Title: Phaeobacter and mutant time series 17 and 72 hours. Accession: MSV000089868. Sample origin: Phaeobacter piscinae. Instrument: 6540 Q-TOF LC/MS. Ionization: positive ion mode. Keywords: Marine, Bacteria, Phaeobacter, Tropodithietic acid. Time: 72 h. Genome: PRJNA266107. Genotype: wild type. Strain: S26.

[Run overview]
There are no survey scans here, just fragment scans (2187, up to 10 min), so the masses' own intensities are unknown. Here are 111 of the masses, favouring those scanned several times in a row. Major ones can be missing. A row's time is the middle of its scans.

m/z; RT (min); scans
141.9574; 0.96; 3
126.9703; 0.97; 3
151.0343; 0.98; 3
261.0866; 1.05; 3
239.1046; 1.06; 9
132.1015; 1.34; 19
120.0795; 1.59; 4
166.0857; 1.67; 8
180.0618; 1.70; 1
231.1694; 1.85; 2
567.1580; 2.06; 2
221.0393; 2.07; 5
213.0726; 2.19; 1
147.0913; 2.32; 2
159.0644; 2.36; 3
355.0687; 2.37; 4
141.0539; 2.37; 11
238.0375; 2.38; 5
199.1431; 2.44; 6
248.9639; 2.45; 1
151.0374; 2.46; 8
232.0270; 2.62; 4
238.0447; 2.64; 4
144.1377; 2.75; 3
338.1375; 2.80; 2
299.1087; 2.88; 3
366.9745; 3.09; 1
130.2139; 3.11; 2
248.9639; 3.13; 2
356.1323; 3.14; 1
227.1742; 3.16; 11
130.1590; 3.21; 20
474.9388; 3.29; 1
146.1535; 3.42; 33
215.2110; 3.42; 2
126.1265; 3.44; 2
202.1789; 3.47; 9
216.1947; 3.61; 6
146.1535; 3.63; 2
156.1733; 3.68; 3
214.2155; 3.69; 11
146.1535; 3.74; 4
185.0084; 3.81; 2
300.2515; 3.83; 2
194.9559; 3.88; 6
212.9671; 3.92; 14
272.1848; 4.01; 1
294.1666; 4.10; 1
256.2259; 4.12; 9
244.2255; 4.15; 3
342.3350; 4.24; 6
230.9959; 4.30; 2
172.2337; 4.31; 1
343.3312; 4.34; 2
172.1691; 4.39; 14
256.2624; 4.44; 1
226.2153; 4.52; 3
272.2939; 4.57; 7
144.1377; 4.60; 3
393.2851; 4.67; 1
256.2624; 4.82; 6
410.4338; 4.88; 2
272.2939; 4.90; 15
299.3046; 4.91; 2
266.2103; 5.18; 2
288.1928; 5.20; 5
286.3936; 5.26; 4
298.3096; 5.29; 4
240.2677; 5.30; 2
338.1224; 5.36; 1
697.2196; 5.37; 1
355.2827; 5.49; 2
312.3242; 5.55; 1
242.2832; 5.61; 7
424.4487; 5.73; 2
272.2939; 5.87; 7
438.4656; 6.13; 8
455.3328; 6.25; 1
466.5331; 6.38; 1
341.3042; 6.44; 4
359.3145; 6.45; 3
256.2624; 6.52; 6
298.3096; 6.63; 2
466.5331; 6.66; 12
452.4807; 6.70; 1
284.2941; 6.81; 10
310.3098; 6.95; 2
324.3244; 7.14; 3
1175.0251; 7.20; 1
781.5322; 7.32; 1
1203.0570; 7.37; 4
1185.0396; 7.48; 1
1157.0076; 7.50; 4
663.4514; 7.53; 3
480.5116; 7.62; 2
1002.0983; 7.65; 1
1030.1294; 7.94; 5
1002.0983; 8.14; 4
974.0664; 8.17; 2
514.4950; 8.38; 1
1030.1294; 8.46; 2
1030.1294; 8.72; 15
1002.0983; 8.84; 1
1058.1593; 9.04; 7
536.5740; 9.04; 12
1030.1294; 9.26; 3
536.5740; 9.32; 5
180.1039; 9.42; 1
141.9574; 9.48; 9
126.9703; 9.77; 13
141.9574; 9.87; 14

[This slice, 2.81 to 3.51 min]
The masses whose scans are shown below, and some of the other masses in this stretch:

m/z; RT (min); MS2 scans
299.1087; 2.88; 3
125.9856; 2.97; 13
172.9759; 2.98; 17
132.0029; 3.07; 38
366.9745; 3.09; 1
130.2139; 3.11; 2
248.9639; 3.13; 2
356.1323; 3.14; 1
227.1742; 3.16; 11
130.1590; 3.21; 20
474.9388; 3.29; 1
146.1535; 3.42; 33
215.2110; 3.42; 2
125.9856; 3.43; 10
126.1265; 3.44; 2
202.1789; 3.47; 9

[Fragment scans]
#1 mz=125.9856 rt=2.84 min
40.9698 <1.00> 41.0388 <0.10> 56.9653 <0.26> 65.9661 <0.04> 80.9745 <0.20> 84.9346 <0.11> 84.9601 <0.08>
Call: Reads as inorganic or metal-containing ion. (p = 0.80)

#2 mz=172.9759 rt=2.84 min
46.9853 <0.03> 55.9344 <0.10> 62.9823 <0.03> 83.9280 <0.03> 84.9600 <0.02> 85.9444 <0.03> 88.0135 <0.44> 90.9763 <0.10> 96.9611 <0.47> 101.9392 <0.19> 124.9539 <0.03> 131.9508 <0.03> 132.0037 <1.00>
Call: Reads as inorganic or metal-containing ion. (p = 0.80)

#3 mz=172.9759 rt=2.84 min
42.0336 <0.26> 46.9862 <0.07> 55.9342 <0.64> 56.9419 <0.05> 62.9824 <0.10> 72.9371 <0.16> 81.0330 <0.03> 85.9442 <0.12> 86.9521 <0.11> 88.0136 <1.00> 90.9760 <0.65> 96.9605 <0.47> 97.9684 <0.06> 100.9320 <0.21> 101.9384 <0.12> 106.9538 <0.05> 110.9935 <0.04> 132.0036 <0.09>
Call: Reads as inorganic or metal-containing ion. (p = 0.80)

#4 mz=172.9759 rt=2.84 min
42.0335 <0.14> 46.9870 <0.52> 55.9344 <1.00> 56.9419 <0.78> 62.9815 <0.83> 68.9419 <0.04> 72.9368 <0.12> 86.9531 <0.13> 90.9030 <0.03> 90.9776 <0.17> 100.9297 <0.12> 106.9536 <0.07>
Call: Reads as inorganic or metal-containing ion. (p = 0.80)

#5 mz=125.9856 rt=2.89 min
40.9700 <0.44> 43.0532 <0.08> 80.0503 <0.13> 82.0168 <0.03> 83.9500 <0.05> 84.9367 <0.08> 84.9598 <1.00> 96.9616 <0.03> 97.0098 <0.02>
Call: Reads as inorganic or metal-containing ion. A better scan would help confirm this. (p = 0.76)

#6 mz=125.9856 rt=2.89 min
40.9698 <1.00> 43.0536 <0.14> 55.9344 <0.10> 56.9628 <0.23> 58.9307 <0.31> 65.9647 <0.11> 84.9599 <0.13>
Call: Reads as inorganic or metal-containing ion. A better scan would help confirm this. (p = 0.76)

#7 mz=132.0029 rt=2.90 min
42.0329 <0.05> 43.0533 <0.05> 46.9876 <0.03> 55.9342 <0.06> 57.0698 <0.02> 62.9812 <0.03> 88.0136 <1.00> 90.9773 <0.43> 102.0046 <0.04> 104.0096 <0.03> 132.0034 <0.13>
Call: Reads as inorganic or metal-containing ion. A better scan would help confirm this. (p = 0.78)

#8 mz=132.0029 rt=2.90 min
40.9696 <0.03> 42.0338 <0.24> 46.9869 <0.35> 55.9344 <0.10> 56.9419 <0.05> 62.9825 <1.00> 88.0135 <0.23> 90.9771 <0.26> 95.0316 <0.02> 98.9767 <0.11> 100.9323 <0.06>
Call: Reads as inorganic or metal-containing ion. (p = 0.80)

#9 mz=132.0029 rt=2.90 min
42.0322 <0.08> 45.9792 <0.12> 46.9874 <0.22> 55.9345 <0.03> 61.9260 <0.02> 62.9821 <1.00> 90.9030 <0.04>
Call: Reads as inorganic or metal-containing ion. (p = 0.80)

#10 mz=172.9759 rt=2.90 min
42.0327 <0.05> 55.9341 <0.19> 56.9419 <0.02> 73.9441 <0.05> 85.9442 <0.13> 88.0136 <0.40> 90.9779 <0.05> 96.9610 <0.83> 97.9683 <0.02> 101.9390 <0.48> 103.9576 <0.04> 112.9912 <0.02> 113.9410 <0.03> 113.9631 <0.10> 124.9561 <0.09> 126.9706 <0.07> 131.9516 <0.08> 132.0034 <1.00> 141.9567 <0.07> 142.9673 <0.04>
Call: Reads as inorganic or metal-containing ion. (p = 0.80)

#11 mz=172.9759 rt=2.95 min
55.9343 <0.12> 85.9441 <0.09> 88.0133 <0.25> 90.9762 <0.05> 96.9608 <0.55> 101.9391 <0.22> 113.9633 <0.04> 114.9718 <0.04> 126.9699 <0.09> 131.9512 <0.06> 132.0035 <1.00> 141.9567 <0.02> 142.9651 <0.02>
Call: Reads as inorganic or metal-containing ion. (p = 0.80)

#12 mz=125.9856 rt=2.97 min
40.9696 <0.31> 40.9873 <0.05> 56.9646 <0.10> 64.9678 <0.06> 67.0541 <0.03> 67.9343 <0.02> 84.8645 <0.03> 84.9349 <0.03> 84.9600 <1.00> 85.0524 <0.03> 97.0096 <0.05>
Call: Reads as inorganic or metal-containing ion. (p = 0.80)

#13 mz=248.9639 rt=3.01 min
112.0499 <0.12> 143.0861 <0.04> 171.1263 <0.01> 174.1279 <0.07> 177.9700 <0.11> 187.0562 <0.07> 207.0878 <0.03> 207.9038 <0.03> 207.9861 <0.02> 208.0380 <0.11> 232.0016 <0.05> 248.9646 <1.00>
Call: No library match. No formula scored well.

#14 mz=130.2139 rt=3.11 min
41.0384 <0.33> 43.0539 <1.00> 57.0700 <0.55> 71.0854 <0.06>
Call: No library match. No formula scored well.

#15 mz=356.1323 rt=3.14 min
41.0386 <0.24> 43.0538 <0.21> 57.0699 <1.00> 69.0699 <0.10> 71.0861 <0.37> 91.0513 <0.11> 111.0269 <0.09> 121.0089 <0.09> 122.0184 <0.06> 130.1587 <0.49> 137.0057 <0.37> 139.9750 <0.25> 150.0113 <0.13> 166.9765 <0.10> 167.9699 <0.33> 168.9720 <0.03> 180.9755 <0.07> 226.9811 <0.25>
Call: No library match. No formula scored well. Small ions: 130.1587 C8H20N+, 71.0861 C5H11+, 69.0699 C5H9+, 57.0699 C4H9+, 43.0538 C3H7+, 41.0386 C3H5+.

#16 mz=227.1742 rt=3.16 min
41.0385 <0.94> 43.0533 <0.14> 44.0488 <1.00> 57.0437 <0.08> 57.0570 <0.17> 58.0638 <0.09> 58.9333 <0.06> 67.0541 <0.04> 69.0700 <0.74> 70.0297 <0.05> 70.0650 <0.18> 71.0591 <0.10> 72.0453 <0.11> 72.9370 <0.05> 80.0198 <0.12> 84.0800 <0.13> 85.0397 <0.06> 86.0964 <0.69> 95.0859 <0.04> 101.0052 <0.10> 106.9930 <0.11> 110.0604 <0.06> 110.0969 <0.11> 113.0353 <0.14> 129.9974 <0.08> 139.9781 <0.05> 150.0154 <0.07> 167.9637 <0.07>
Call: Ion C12H23N2O2+, likely [M+H]+ of C12H22N2O2; structure open. (p = 0.95).
Peak formulas, by exact mass: 41.0385 C3H5+; 43.0533 C3H7+; 44.0488 C2H6N+; 57.0437 C2H5N2+; 67.0541 C5H7+; 69.0700 C5H9+; 70.0297 C3H4NO+; 70.0650 C4H8N+; 72.0453 C3H6NO+; 84.0800 C5H10N+; 85.0397 C3H5N2O+; 86.0964 C5H12N+; 110.0604 C6H8NO+; 110.0969 C7H12N+; 113.0353 C4H5N2O2+
Structure candidates for C12H22N2O2 [M+H]+, most likely first: Cyclo(L-leucyl-leucyl), CC(C)CC1NC(=O)C(CC(C)C)NC1=O: 0.15; Cyclo-(Leu-Ile), CCC(C)C1N=C(O)C(CC(C)C)N=C1O: 0.10; none of these: 0.75

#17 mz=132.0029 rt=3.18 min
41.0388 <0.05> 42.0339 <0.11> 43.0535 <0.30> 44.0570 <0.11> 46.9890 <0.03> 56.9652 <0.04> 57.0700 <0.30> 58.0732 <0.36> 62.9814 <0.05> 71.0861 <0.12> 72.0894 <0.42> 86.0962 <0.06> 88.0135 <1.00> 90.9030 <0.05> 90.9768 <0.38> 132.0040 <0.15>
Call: Likely salt cluster ion: C3H4NO2Na2+. A better scan would help confirm this. (p = 0.95)

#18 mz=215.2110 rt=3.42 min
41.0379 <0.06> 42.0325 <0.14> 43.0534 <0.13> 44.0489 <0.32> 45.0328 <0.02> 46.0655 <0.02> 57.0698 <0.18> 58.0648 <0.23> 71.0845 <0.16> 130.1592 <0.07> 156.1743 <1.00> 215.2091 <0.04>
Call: Ion C12H27N2O+, likely [M+H]+ of C12H26N2O; structure open. (p = 0.99).
Peak formulas, by exact mass: 41.0379 C3H5+; 43.0534 C3H7+; 44.0489 C2H6N+; 57.0698 C4H9+; 58.0648 C3H8N+; 71.0845 C5H11+; 130.1592 C8H20N+ loss of C4H7NO; 156.1743 C10H22N+ loss of C2H5NO; 215.2091 C12H27N2O+ (precursor)
Structure candidates for C12H26N2O [M+H]+, most likely first: 3-(octylamino)butanamide, CCCCCCCCNC(C)CC(N)=O: 0.45; N-methyl-2-(octylamino)propanamide, CCCCCCCCNC(C)C(=O)NC: 0.05; none of these: 0.50

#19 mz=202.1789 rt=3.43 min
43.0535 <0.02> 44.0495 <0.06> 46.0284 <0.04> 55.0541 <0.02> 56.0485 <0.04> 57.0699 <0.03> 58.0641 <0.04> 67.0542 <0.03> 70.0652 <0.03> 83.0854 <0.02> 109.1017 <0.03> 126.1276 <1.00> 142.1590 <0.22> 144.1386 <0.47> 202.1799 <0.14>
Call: The ion is C11H24NO2+. (p = 0.99).
Peak formulas, by exact mass: 44.0495 C2H6N+; 56.0485 C3H6N+; 58.0641 C3H8N+; 126.1276 C8H16N+ loss of C3H8O2; 142.1590 C9H20N+ loss of C2H4O2; 144.1386 C8H18NO+ loss of C3H6O; 202.1799 C11H24NO2+ (precursor)

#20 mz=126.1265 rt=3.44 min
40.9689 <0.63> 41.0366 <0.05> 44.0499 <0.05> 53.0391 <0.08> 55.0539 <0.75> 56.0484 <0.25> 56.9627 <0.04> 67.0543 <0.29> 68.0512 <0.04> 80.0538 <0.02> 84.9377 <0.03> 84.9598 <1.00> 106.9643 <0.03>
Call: Ion formula probably C8H16N+. Some main peaks are unassigned, so the spectrum may be mixed.

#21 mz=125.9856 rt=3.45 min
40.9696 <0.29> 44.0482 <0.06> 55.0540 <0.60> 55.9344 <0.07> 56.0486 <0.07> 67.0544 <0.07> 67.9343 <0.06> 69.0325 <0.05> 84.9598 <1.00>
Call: Reads as inorganic or metal-containing ion. (p = 0.80)

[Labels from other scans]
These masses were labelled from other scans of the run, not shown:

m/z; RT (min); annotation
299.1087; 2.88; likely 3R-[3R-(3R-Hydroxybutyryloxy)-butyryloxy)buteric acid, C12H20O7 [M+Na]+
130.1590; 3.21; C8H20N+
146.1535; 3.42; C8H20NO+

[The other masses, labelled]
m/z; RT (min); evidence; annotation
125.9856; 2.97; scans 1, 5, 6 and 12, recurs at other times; probably an inorganic or metal-containing ion (perhaps background, or a peak's tail)
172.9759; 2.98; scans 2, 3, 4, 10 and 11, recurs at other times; probably an inorganic or metal-containing ion (perhaps background, or a peak's tail)
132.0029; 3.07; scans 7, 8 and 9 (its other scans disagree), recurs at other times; probably an inorganic or metal-containing ion (perhaps background, or a peak's tail)
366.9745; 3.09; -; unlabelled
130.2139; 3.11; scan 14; unlabelled
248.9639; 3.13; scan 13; unlabelled
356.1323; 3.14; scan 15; unlabelled
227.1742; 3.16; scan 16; probably C12H22N2O2 [M+H]+
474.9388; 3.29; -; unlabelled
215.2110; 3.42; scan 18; probably C12H26N2O [M+H]+
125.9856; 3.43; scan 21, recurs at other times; probably an inorganic or metal-containing ion (perhaps background, or a peak's tail)
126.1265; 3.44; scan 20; tentatively C8H16N+ (the spectrum may be mixed)
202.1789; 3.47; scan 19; C11H24NO2+